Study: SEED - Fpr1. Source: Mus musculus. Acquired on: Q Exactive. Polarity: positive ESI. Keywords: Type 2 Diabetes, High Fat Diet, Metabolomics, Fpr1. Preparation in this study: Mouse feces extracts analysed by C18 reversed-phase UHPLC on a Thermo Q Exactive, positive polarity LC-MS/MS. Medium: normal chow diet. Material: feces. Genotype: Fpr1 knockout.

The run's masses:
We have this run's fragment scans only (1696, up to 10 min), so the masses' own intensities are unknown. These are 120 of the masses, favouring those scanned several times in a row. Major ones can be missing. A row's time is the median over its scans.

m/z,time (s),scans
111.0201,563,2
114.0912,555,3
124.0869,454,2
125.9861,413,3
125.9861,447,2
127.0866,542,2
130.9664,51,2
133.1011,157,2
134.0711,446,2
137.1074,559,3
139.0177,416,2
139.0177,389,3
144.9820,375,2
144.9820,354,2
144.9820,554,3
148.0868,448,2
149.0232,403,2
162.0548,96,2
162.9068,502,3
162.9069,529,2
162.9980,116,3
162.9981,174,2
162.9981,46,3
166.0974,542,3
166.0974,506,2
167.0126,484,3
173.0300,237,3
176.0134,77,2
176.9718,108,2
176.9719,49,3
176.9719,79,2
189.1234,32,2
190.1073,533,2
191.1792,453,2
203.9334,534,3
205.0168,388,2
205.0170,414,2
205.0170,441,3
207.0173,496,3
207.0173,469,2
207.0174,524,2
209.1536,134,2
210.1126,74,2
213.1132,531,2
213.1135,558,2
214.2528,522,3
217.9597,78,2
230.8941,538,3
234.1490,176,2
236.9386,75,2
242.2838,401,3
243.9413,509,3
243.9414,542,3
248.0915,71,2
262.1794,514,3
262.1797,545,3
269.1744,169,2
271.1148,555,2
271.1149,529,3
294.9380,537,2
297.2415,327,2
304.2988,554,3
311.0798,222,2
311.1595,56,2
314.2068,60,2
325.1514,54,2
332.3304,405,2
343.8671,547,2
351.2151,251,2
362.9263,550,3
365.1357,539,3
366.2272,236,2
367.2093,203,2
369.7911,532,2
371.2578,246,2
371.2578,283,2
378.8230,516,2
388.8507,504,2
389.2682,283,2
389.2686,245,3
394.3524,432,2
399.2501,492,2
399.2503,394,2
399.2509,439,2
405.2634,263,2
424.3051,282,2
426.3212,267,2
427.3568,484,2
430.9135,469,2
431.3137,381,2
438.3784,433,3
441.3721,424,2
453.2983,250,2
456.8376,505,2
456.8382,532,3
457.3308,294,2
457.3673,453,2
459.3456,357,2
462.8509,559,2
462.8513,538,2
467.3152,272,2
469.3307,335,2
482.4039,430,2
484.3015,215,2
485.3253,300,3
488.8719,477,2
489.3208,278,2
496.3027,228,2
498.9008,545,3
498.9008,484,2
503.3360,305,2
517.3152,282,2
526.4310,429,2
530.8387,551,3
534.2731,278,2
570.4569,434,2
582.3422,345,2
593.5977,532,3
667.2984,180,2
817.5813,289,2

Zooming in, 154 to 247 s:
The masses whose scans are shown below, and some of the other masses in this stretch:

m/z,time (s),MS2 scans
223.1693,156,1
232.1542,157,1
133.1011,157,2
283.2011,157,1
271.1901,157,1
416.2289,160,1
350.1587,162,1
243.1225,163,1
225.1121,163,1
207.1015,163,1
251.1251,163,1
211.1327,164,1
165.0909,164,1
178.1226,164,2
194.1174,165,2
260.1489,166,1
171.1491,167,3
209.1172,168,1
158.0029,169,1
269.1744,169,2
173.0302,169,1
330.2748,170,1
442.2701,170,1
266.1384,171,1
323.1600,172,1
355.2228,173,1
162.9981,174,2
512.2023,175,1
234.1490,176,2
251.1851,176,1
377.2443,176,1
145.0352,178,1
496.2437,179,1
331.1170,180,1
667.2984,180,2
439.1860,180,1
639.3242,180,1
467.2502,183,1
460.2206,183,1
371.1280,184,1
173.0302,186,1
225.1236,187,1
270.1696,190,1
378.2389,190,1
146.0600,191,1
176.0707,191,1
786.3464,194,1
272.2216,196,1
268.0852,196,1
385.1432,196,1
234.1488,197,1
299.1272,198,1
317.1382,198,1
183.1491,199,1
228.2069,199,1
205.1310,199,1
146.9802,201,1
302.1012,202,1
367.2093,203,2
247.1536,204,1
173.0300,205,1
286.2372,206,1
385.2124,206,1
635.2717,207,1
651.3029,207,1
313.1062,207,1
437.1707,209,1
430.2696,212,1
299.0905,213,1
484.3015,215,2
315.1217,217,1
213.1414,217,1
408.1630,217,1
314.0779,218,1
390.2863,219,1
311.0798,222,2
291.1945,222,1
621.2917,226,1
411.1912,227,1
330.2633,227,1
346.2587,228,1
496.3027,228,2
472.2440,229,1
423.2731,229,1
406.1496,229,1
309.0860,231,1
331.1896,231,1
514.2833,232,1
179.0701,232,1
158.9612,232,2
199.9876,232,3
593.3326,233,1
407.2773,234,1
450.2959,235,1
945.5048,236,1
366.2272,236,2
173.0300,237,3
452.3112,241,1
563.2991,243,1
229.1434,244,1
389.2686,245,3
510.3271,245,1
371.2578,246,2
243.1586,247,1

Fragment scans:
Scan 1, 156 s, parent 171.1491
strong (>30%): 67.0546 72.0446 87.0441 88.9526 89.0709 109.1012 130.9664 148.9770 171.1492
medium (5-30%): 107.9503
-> Ion formula probably C9H19N2O+. A better scan would help confirm this. Some main peaks are unassigned, so the spectrum may be mixed.

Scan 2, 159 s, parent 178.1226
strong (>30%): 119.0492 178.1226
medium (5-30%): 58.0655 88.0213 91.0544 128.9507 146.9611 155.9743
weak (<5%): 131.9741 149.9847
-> The ion is C11H16NO+.
Peak formulas, by exact mass:
  58.0655: C3H8N+
  91.0544: C7H7+ loss of C4H9NO
  119.0492: C8H7O+ loss of C3H9N
  178.1226: precursor
Ranked candidates for C11H16NO [M]+:
  (2-formylphenyl)methyl-trimethylazanium, C[N+](C)(C)Cc1ccccc1C=O, p=0.28
  trimethyl(phenacyl)azanium, C[N+](C)(C)CC(=O)c1ccccc1, p=0.17
  (3-formylphenyl)methyl-trimethylazanium, C[N+](C)(C)Cc1cccc(C=O)c1, p=0.11
  (4-formylphenyl)methyl-trimethylazanium, C[N+](C)(C)Cc1ccc(C=O)cc1, p=0.07
  something else, p=0.37

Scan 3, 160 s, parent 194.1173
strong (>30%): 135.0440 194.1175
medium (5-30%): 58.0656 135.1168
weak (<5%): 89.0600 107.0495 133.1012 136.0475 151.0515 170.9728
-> [M]+ of C11H16NO2; best candidate, uncertain: (4-carboxyphenyl)methyl-trimethylazanium, C[N+](C)(C)Cc1ccc(C(=O)O)cc1.
Peak formulas, by exact mass:
  58.0656: C3H8N+
  107.0495: C7H7O+ loss of C4H9NO
  133.1012: C10H13+ loss of CH3NO2
  135.0440: C8H7O2+ loss of C3H9N
  135.1168: C10H15+ loss of CHNO2
  194.1175: precursor
Ranked candidates for C11H16NO2 [M]+:
  (4-carboxyphenyl)methyl-trimethylazanium, C[N+](C)(C)Cc1ccc(C(=O)O)cc1, p=0.56
  (3-carboxyphenyl)methyl-trimethylazanium, C[N+](C)(C)Cc1cccc(C(=O)O)c1, p=0.06
  something else, p=0.38

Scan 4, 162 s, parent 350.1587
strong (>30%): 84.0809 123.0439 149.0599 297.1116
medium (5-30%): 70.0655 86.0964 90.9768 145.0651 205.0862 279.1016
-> The ion is C18H24NO6+.
Peak formulas, by exact mass:
  123.0439: C7H7O2+
  145.0651: C10H9O+
  149.0599: C9H9O2+
  205.0862: C12H13O3+
  279.1016: C18H15O3+
  297.1116: C18H17O4+ loss of 2 H2O + NH3

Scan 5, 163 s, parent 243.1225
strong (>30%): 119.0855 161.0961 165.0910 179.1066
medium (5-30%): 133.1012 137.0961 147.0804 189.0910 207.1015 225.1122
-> The ion is C12H19O5+.
Peak formulas, by exact mass:
  119.0855: C9H11+
  133.1012: C10H13+
  137.0961: C9H13O+
  147.0804: C10H11O+
  161.0961: C11H13O+
  165.0910: C10H13O2+ loss of C2H6O3
  179.1066: C11H15O2+ loss of CH2O2 + H2O
  189.0910: C12H13O2+ loss of 3 H2O
  207.1015: C12H15O3+ loss of 2 H2O
  225.1122: C12H17O4+ loss of H2O

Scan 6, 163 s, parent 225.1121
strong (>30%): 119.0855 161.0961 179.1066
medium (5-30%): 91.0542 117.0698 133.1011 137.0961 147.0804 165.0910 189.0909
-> The ion is C12H17O4+.
Peak formulas, by exact mass:
  91.0542: C7H7+
  117.0698: C9H9+
  119.0855: C9H11+
  133.1011: C10H13+ loss of C2H4O4
  137.0961: C9H13O+ loss of C3H4O3
  147.0804: C10H11O+ loss of C2H6O3
  161.0961: C11H13O+ loss of CH2O2 + H2O
  165.0910: C10H13O2+ loss of C2H4O2
  179.1066: C11H15O2+ loss of CH2O2
  189.0909: C12H13O2+ loss of 2 H2O

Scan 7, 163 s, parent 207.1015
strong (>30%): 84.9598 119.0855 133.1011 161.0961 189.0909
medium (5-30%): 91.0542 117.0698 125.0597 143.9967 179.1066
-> The ion is C12H15O3+.
Peak formulas, by exact mass:
  91.0542: C7H7+
  117.0698: C9H9+ loss of C3H6O3
  119.0855: C9H11+ loss of C3H4O3
  125.0597: C7H9O2+ loss of C5H6O
  133.1011: C10H13+ loss of C2H2O3
  161.0961: C11H13O+ loss of CH2O2
  179.1066: C11H15O2+ loss of CO
  189.0909: C12H13O2+ loss of H2O

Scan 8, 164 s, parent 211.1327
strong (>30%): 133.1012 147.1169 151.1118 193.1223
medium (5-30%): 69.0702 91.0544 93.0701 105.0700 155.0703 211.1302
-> [M+H]+, C12H18O3, CCC=CCC1C(=O)CCC1CC(=O)O, Jasmonic acid [level 2] A positional isomer or stereoisomer could give the same spectrum. Belongs to Lipids and lipid-like molecules / Fatty Acyls.
Peak formulas, by exact mass:
  69.0702: C5H9+ from *CC=CCC
  91.0544: C7H7+
  93.0701: C7H9+
  105.0700: C8H9+
  133.1012: C10H13+ loss of C2H6O3
  147.1169: C11H15+ loss of CH2O2 + H2O
  151.1118: C10H15O+ from *C1CCC(=O)C1CC=CCC
  155.0703: C8H11O3+ from *CC1C(=O)CCC1CC(=O)O
  193.1223: C12H17O2+ loss of H2O

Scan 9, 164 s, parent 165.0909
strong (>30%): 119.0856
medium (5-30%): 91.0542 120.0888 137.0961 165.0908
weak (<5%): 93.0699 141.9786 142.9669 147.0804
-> The ion is C10H13O2+.
Peak formulas, by exact mass:
  91.0542: C7H7+ loss of C3H6O2
  119.0856: C9H11+ loss of CH2O2
  137.0961: C9H13O+ loss of CO
  147.0804: C10H11O+ loss of H2O
  165.0908: precursor

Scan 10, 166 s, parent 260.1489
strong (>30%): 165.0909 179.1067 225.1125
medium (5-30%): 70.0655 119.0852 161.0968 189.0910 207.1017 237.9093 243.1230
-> The ion is C12H22NO5+.
Peak formulas, by exact mass:
  119.0852: C9H11+
  161.0968: C11H13O+
  165.0909: C10H13O2+
  179.1067: C11H15O2+
  189.0910: C12H13O2+
  207.1017: C12H15O3+ loss of 2 H2O + NH3
  225.1125: C12H17O4+ loss of H2O + NH3
  243.1230: C12H19O5+ loss of NH3

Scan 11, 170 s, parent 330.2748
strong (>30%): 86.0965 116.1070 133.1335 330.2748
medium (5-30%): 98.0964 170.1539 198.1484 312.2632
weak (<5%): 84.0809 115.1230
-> C17H36N3O3+; most likely C17H35N3O3 as [M+H]+. No structure assigned. Likely class: Carboxylic acids and derivatives.
Peak formulas, by exact mass:
  86.0965: C5H12N+
  98.0964: C6H12N+
  115.1230: C6H15N2+
  116.1070: C6H14NO+
  133.1335: C6H17N2O+
  170.1539: C10H20NO+
  198.1484: C11H20NO2+
  312.2632: C17H34N3O2+ loss of H2O
  330.2748: precursor

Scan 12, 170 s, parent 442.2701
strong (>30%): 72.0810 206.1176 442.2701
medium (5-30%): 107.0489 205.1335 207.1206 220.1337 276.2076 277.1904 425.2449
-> C25H36N3O4+; most likely C25H35N3O4 as [M+H]+. No structure assigned. Likely class: Phenols.
Peak formulas, by exact mass:
  72.0810: C4H10N+
  107.0489: C7H7O+
  205.1335: C12H17N2O+
  206.1176: C12H16NO2+
  220.1337: C13H18NO2+
  276.2076: C16H26N3O+
  277.1904: C16H25N2O2+
  425.2449: C25H33N2O4+ loss of NH3
  442.2701: precursor
Ranked candidates for C25H35N3O4 [M+H]+:
  NCCCCN(CCCNC(=O)CCc1ccc(O)cc1)C(=O)CCc1ccc(O)cc1 (in silico), p=0.17
  O=C(CCc1ccc(O)cc1)NCCCCNCCCNC(=O)CCc1ccc(O)cc1 (in silico), p=0.03
  something else, p=0.80

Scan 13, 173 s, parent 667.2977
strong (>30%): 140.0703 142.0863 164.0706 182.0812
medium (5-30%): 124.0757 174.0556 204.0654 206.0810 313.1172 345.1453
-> Low-mass fragments fit 142.0863 C7H12NO2+, 124.0757 C7H10NO+. No confident formula. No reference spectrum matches.

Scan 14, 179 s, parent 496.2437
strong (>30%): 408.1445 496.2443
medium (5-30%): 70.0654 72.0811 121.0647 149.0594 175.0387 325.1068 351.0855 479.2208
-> C27H34N3O6+; most likely C27H33N3O6 as [M+H]+. No structure assigned.
Peak formulas, by exact mass:
  70.0654: C4H8N+
  72.0811: C4H10N+
  121.0647: C8H9O+
  149.0594: C9H9O2+
  175.0387: C10H7O3+
  325.1068: C19H17O5+
  351.0855: C20H15O6+
  408.1445: C23H22NO6+ loss of C4H12N2
  496.2443: precursor
Ranked candidates for C27H33N3O6 [M+H]+:
  COc1ccc2cc1Oc1cc(cc(OC)c1O)C=CC(=O)NCCCCNCCCNC(=O)C=C2, p=0.07
  COc1cc2ccc1Oc1cc(cc(OC)c1O)C=CC(=O)NCCCCNCCCNC(=O)C=C2 (in silico), p=0.05
  COc1c2ccc(c1OC)Oc1cc(ccc1O)C=CC(=O)NCCCNCCCCNC(=O)C=C2, p=0.04
  something else, p=0.84

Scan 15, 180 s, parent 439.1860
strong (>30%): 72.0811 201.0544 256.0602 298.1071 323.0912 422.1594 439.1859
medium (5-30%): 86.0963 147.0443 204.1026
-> Ion formula probably C24H27N2O6+.
Peak formulas, by exact mass:
  72.0811: C4H10N+
  86.0963: C5H12N+
  147.0443: C9H7O2+
  201.0544: C12H9O3+
  204.1026: C12H14NO2+
  256.0602: C14H10NO4+
  298.1071: C17H16NO4+
  323.0912: C19H15O5+
  422.1594: C24H24NO6+ loss of NH3
  439.1859: precursor

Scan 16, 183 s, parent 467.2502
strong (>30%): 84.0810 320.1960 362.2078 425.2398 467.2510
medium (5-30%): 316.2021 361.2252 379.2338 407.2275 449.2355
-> C22H35N4O7+; most likely C22H34N4O7 as [M+H]+. No structure assigned. Likely class: Carboxylic acids and derivatives.
Peak formulas, by exact mass:
  84.0810: C5H10N+
  316.2021: C18H26N3O2+
  320.1960: C17H26N3O3+
  361.2252: C21H31NO4+•
  362.2078: C19H28N3O4+
  379.2338: C19H31N4O4+ loss of C3H4O3
  407.2275: C20H31N4O5+ loss of C2H4O2
  425.2398: C20H33N4O6+ loss of C2H2O
  467.2510: precursor

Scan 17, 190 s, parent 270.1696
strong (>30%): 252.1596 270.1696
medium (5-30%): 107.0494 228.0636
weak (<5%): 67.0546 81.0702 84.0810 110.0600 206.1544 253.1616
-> C14H24NO4+; most likely C14H23NO4 as [M+H]+. No structure assigned.
Peak formulas, by exact mass:
  67.0546: C5H7+
  81.0702: C6H9+
  84.0810: C5H10N+
  107.0494: C7H7O+
  110.0600: C6H8NO+
  206.1544: C13H20NO+ loss of CH2O2 + H2O
  252.1596: C14H22NO3+ loss of H2O
  270.1696: precursor

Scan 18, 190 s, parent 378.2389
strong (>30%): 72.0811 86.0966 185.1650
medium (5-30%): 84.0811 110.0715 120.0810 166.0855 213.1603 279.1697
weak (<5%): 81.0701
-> C20H32N3O4+; most likely C20H31N3O4 as [M+H]+. No structure assigned. Likely class: Polypeptides.
Peak formulas, by exact mass:
  72.0811: C4H10N+
  81.0701: C6H9+
  84.0811: C5H10N+
  86.0966: C5H12N+
  110.0715: C5H8N3+
  120.0810: C8H10N+
  166.0855: C9H12NO2+
  185.1650: C10H21N2O+
  213.1603: C11H21N2O2+
  279.1697: C15H23N2O3+ loss of C5H9NO
Ranked candidates for C20H31N3O4 [M+H]+:
  Ile-Val-Phe, CCC(C)C(N)C(=O)NC(C(=O)NC(Cc1ccccc1)C(=O)O)C(C)C, p=0.44
  Leu-Val-Phe, CC(C)CC(N)C(=O)NC(C(=O)NC(Cc1ccccc1)C(=O)O)C(C)C, p=0.04
  Val-Ile-Phe, CCC(C)C(NC(=O)C(N)C(C)C)C(=O)NC(Cc1ccccc1)C(=O)O, p=0.03
  something else, p=0.49

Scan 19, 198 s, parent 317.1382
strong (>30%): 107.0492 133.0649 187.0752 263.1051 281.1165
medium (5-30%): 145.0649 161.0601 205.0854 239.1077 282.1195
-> C18H21O5+; most likely C18H20O5 as [M+H]+. No structure assigned.
Peak formulas, by exact mass:
  107.0492: C7H7O+
  133.0649: C9H9O+
  145.0649: C10H9O+
  161.0601: C10H9O2+
  187.0752: C12H11O2+
  205.0854: C12H13O3+
  239.1077: C16H15O2+ loss of C2H6O3
  281.1165: C18H17O3+ loss of 2 H2O

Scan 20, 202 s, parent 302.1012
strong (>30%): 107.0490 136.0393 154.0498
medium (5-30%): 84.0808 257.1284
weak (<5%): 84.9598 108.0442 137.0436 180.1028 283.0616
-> C16H16NO5+; most likely C16H15NO5 as [M+H]+. No structure assigned. Likely class: Benzene and substituted derivatives.
Peak formulas, by exact mass:
  84.0808: C5H10N+
  107.0490: C7H7O+
  136.0393: C7H6NO2+
  154.0498: C7H8NO3+

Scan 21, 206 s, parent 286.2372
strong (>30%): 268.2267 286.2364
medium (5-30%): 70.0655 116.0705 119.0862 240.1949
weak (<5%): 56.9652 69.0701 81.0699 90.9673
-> The ion is C16H32NO3+.
Peak formulas, by exact mass:
  69.0701: C5H9+
  70.0655: C4H8N+
  81.0699: C6H9+
  116.0705: C5H10NO2+
  119.0862: C9H11+
  240.1949: C14H26NO2+ loss of C2H6O
  268.2267: C16H30NO2+ loss of H2O
  286.2364: precursor
Ranked candidates for C16H31NO3 [M+H]+:
  CC1NC(CCCCCCCCCC(=O)O)CCC1O (in silico), p=0.15
  something else, p=0.85

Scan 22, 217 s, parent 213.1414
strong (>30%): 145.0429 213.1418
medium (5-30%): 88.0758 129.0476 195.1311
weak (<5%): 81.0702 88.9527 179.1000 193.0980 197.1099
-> Precursor loses H2O to 195.1311. Low-mass fragments fit 81.0702 C6H9+. No confident formula. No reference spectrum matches.

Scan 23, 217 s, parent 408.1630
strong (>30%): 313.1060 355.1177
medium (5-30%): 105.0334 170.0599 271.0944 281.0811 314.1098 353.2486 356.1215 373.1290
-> C20H26NO8+; most likely C20H22O8 as [M+NH4]+. No structure assigned.
Peak formulas, by exact mass:
  105.0334: C7H5O+
  170.0599: C11H8NO+
  281.0811: C17H13O4+
  313.1060: C18H17O5+
  355.1177: C20H19O6+ loss of 2 H2O + NH3
  373.1290: C20H21O7+ loss of H2O + NH3
Ranked candidates for C20H22O8 [M+NH4]+:
  COc1cc(CCC(=O)O)cc(-c2cc(CCC(=O)O)cc(OC)c2O)c1O, p=0.43
  COc1ccc(-c2c(C(=O)O)cc(OC)c(OC)c2OC)c(CCC(=O)O)c1, p=0.05
  something else, p=0.52

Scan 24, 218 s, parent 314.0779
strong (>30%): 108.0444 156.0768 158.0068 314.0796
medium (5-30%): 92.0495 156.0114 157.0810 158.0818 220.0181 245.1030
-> Low-mass fragments fit 158.0818 C7H12NO3+, 156.0768 C6H10N3O2+, 108.0444 C6H6NO+, 92.0495 C6H6N+. No confident formula. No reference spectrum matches.

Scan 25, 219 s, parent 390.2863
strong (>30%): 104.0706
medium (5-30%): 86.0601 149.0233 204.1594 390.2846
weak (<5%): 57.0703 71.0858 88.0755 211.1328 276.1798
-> Low-mass fragments fit 104.0706 C4H10NO2+, 86.0601 C4H8NO+. Candidate ion formulas, none certain: C20H40NO6+, score 0.41. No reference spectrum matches.

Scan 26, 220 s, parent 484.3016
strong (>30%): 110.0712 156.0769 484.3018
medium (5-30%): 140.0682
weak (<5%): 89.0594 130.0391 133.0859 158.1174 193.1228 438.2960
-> C24H42N3O7+; most likely C24H41N3O7 as [M+H]+. No structure assigned. Likely class: Carboxylic acids and derivatives.
Peak formulas, by exact mass:
  110.0712: C5H8N3+
  130.0391: C7H4N3+
  156.0769: C6H10N3O2+
  158.1174: C8H16NO2+
  193.1228: C12H17O2+
  438.2960: C23H40N3O5+ loss of CH2O2
  484.3018: precursor
Ranked candidates for C24H41N3O7 [M+H]+:
  CC(CCCCCCCCCC(=O)NC(Cc1cnc[nH]1)C(=O)O)OC1OC(C)C(O)CC1O (in silico), p=0.11
  something else, p=0.89

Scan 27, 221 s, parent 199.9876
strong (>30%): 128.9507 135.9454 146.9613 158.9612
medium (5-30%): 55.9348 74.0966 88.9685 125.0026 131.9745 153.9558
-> Reads as inorganic or metal-containing ion.

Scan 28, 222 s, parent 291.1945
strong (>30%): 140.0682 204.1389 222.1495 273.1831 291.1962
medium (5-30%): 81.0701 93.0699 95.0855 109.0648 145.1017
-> The ion is C18H27O3+.
Peak formulas, by exact mass:
  81.0701: C6H9+
  93.0699: C7H9+
  95.0855: C7H11+
  109.0648: C7H9O+
  145.1017: C11H13+
  291.1962: precursor

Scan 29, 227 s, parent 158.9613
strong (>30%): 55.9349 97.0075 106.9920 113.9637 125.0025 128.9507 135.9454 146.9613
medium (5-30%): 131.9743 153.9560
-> Reads as inorganic or metal-containing ion.

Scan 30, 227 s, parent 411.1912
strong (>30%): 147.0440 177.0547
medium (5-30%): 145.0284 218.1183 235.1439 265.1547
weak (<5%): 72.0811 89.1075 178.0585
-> Likely COc1cc(C=CC(=O)NCCCCNC(=O)C=Cc2ccc(O)cc2)ccc1O (C23H26N2O5, [M+H]+). Likely class: Cinnamic acids and derivatives.
Peak formulas, by exact mass:
  145.0284: C9H5O2+
  147.0440: C9H7O2+ coumaroyl acylium
  177.0547: C10H9O3+ feruloyl acylium
  218.1183: C13H16NO2+ from *CCCCNC(=O)C=Cc1ccc(O)cc1
  235.1439: C13H19N2O2+ from *NCCCCNC(=O)C=Cc1ccc(O)cc1
  265.1547: C14H21N2O3+
Ranked candidates for C23H26N2O5 [M+H]+:
  COc1cc(C=CC(=O)NCCCCNC(=O)C=Cc2ccc(O)cc2)ccc1O, p=0.73
  Coumaroyl feruloylputrescine, COc1cc(C=CC(=O)N(CCCCN)C(=O)C=Cc2ccc(O)cc2)ccc1O, p=0.04
  something else, p=0.23

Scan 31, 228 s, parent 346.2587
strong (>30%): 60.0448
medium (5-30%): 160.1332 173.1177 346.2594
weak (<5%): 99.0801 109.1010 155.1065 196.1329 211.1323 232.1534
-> The ion is C18H36NO5+. A better scan would help confirm this.
Peak formulas, by exact mass:
  109.1010: C8H13+
  160.1332: C8H18NO2+
  173.1177: C9H17O3+
  346.2594: precursor

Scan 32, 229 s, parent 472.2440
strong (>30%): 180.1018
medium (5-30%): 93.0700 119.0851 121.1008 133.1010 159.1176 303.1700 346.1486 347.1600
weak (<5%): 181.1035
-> Low-mass fragments fit 159.1176 C12H15+, 133.1010 C10H13+, 121.1008 C9H13+, 119.0851 C9H11+, 93.0700 C7H9+. Candidate ion formulas, none certain: C25H34N3O6+, score 0.32. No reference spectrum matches.

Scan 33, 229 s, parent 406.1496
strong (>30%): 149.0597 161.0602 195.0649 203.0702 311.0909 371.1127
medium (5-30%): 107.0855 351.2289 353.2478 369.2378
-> C20H24NO8+; most likely C20H20O8 as [M+NH4]+. No structure assigned.
Peak formulas, by exact mass:
  107.0855: C8H11+
  149.0597: C9H9O2+
  161.0602: C10H9O2+
  195.0649: C10H11O4+
  203.0702: C12H11O3+
  311.0909: C18H15O5+
  371.1127: C20H19O7+ loss of H2O + NH3

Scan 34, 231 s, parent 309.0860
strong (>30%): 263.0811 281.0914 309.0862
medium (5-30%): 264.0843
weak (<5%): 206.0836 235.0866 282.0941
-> Likely Flazin, O=C(O)c1cc2c([nH]c3ccccc32)c(-c2ccc(CO)o2)n1 (C17H12N2O4, [M+H]+).
Peak formulas, by exact mass:
  263.0811: C16H11N2O2+ loss of CH2O2
  281.0914: C16H13N2O3+ loss of CO
  309.0862: precursor
Ranked candidates for C17H12N2O4 [M+H]+:
  Flazin, O=C(O)c1cc2c([nH]c3ccccc32)c(-c2ccc(CO)o2)n1, p=0.75
  something else, p=0.25

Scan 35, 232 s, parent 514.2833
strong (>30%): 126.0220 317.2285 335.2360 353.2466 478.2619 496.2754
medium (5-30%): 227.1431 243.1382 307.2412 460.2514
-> [M+H]+ of C26H43NO7S; best candidate, uncertain: 7-oxo-taurodeoxycholate, CC(CCC(=O)NCCS(=O)(=O)O)C1CCC2C3C(=O)CC4CC(O)CCC4(C)C3CC(O)C12C. Likely class: Steroids and steroid derivatives.
Peak formulas, by exact mass:
  126.0220: C2H8NO3S+
  227.1431: C16H19O+
  243.1382: C16H19O2+
  307.2412: C23H31+
  317.2285: C21H33S+
  335.2360: C24H31O+
  353.2466: C24H33O2+
  460.2514: C26H38NO4S+ loss of 3 H2O
  478.2619: C26H40NO5S+ loss of 2 H2O
Ranked candidates for C26H43NO7S [M+H]+:
  7-oxo-taurodeoxycholate, CC(CCC(=O)NCCS(=O)(=O)O)C1CCC2C3C(=O)CC4CC(O)CCC4(C)C3CC(O)C12C, p=0.52
  something else, p=0.48

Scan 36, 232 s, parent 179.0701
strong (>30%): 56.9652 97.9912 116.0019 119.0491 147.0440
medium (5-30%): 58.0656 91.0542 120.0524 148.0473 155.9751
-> The ion is C10H11O3+.

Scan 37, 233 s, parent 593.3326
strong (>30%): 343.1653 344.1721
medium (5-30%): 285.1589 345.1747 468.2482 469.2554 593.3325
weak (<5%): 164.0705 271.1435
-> C33H45N4O6+; most likely C33H44N4O6 as [M+H]+. No structure assigned. Likely class: Tetrapyrroles and derivatives.
Peak formulas, by exact mass:
  285.1589: C17H21N2O2+
  343.1653: C19H23N2O4+
  344.1721: C19H24N2O4+•
  468.2482: C26H34N3O5+
  593.3325: precursor
Ranked candidates for C33H44N4O6 [M+H]+:
  CCC1=C(C)C(Cc2[nH]c(C=C3N=C(CC4NC(=O)C(C)C4CC)C(C)=C3CCC(=O)O)c(CCC(=O)O)c2C)NC1=O (in silico), p=0.16
  something else, p=0.84

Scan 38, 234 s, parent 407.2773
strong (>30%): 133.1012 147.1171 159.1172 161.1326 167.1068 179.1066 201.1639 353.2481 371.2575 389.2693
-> Ion formula probably C24H39O5+. Likely class: Steroids and steroid derivatives.
Peak formulas, by exact mass:
  133.1012: C10H13+
  147.1171: C11H15+
  159.1172: C12H15+
  161.1326: C12H17+
  167.1068: C10H15O2+
  179.1066: C11H15O2+
  201.1639: C15H21+
  353.2481: C24H33O2+ loss of 3 H2O
  371.2575: C24H35O3+ loss of 2 H2O
  389.2693: C24H37O4+ loss of H2O

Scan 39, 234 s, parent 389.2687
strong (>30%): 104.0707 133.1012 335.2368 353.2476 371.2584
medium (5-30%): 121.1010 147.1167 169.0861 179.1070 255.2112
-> Ion formula probably C24H37O4+.
Peak formulas, by exact mass:
  121.1010: C9H13+
  133.1012: C10H13+
  147.1167: C11H15+
  169.0861: C9H13O3+
  179.1070: C11H15O2+
  255.2112: C19H27+
  335.2368: C24H31O+ loss of 3 H2O
  353.2476: C24H33O2+ loss of 2 H2O
  371.2584: C24H35O3+ loss of H2O

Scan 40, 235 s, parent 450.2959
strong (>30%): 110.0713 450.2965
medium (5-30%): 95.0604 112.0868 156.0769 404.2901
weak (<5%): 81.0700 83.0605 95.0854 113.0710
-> C24H40N3O5+; most likely C24H39N3O5 as [M+H]+. No structure assigned.
Peak formulas, by exact mass:
  81.0700: C6H9+
  95.0604: C5H7N2+
  95.0854: C7H11+
  110.0713: C5H8N3+
  112.0868: C5H10N3+
  156.0769: C6H10N3O2+
  404.2901: C23H38N3O3+ loss of CH2O2
  450.2965: precursor

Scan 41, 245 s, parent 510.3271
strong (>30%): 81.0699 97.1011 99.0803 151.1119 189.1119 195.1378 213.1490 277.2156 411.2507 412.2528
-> The ion is C24H48NO10+.
Peak formulas, by exact mass:
  81.0699: C6H9+
  97.1011: C7H13+
  99.0803: C6H11O+
  151.1119: C10H15O+
  189.1119: C9H17O4+
  195.1378: C12H19O2+
  213.1490: C12H21O3+
  277.2156: C18H29O2+
  412.2528: C18H38NO9+ loss of C6H10O

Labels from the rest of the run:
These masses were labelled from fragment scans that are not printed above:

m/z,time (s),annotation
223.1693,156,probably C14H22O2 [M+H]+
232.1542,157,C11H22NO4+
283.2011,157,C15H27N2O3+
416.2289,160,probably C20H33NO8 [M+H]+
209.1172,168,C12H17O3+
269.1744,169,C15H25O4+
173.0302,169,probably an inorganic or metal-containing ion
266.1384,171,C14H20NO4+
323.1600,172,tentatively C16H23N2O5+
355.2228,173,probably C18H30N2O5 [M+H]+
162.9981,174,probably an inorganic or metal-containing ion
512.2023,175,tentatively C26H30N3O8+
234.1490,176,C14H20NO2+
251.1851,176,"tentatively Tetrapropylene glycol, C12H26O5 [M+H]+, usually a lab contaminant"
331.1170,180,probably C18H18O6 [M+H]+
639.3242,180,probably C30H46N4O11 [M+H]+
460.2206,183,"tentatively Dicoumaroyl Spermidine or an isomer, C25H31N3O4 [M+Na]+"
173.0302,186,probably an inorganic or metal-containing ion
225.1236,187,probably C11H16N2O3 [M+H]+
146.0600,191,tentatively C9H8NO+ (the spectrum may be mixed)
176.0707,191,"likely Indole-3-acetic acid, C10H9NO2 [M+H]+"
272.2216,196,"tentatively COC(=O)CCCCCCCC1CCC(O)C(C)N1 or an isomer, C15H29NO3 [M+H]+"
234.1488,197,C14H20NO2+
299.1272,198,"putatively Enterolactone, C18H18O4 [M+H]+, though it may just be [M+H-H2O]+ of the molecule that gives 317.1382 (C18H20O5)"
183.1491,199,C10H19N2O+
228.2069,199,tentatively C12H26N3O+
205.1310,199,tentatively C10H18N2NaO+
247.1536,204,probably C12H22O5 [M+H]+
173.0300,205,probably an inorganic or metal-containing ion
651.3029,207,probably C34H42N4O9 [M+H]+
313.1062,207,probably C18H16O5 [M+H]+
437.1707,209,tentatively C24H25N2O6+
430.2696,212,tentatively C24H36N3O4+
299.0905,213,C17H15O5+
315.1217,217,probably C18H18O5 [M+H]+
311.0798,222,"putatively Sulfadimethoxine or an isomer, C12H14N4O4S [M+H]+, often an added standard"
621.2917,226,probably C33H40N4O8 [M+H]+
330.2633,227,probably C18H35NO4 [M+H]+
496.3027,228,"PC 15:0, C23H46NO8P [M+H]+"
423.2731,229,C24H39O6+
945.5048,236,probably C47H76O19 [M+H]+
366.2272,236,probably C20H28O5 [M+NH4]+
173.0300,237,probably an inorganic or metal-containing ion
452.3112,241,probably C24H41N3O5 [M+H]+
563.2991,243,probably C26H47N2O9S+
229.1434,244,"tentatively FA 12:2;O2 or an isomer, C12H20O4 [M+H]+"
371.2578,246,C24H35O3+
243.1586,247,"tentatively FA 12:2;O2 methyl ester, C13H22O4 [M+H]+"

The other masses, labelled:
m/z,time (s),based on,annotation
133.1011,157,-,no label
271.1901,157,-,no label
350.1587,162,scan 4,C18H24NO6+
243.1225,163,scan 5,C12H19O5+
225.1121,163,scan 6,C12H17O4+
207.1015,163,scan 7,C12H15O3+
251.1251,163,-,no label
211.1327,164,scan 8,"putatively Jasmonic acid, C12H18O3 [M+H]+"
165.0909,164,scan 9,C10H13O2+
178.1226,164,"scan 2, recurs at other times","C11H16NO+ (perhaps background, or a peak's tail)"
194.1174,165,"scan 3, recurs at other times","tentatively (4-carboxyphenyl)methyl-trimethylazanium, C11H16NO2 [M]+, usually a lab contaminant (perhaps background, or a peak's tail)"
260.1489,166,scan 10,C12H22NO5+
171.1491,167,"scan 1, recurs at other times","tentatively C9H19N2O+ (the spectrum may be mixed) (perhaps background, or a peak's tail)"
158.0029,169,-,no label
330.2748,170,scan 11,probably C17H35N3O3 [M+H]+
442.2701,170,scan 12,probably C25H35N3O4 [M+H]+
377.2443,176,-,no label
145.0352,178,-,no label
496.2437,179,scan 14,probably C27H33N3O6 [M+H]+
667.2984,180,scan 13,no label
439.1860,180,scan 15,tentatively C24H27N2O6+
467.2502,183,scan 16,probably C22H34N4O7 [M+H]+
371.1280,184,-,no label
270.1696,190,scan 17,probably C14H23NO4 [M+H]+
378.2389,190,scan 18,probably C20H31N3O4 [M+H]+
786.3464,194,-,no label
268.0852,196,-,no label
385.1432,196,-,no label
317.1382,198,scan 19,probably C18H20O5 [M+H]+
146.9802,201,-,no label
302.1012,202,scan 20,probably C16H15NO5 [M+H]+
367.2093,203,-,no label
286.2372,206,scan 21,C16H32NO3+
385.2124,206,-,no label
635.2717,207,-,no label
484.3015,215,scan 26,probably C24H41N3O7 [M+H]+
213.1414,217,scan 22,no label
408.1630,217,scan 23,probably C20H22O8 [M+NH4]+
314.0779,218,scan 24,no label
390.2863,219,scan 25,no label
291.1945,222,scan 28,C18H27O3+
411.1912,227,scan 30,"likely COc1cc(C=CC(=O)NCCCCNC(=O)C=Cc2ccc(O)cc2)ccc1O, C23H26N2O5 [M+H]+"
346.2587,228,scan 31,probably C18H36NO5+
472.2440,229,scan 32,no label
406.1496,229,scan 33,probably C20H20O8 [M+NH4]+
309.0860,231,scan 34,"likely Flazin, C17H12N2O4 [M+H]+"
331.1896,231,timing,probably [M+H-H2O]+ of the molecule that gives 366.2272 (C20H28O5)
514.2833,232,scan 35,"tentatively 7-oxo-taurodeoxycholate, C26H43NO7S [M+H]+"
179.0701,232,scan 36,probably C10H11O3+
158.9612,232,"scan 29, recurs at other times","probably an inorganic or metal-containing ion (perhaps background, or a peak's tail)"
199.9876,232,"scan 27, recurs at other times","probably an inorganic or metal-containing ion (perhaps background, or a peak's tail)"
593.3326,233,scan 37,probably C33H44N4O6 [M+H]+
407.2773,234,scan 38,tentatively C24H39O5+
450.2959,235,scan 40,probably C24H39N3O5 [M+H]+
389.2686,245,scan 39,tentatively C24H37O4+
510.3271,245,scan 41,C24H48NO10+

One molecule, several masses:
- At 236 s, 2 masses probably come from one molecule, C20H28O5: 366.2272 [M+NH4]+ and 331.1896 [M+H-H2O]+.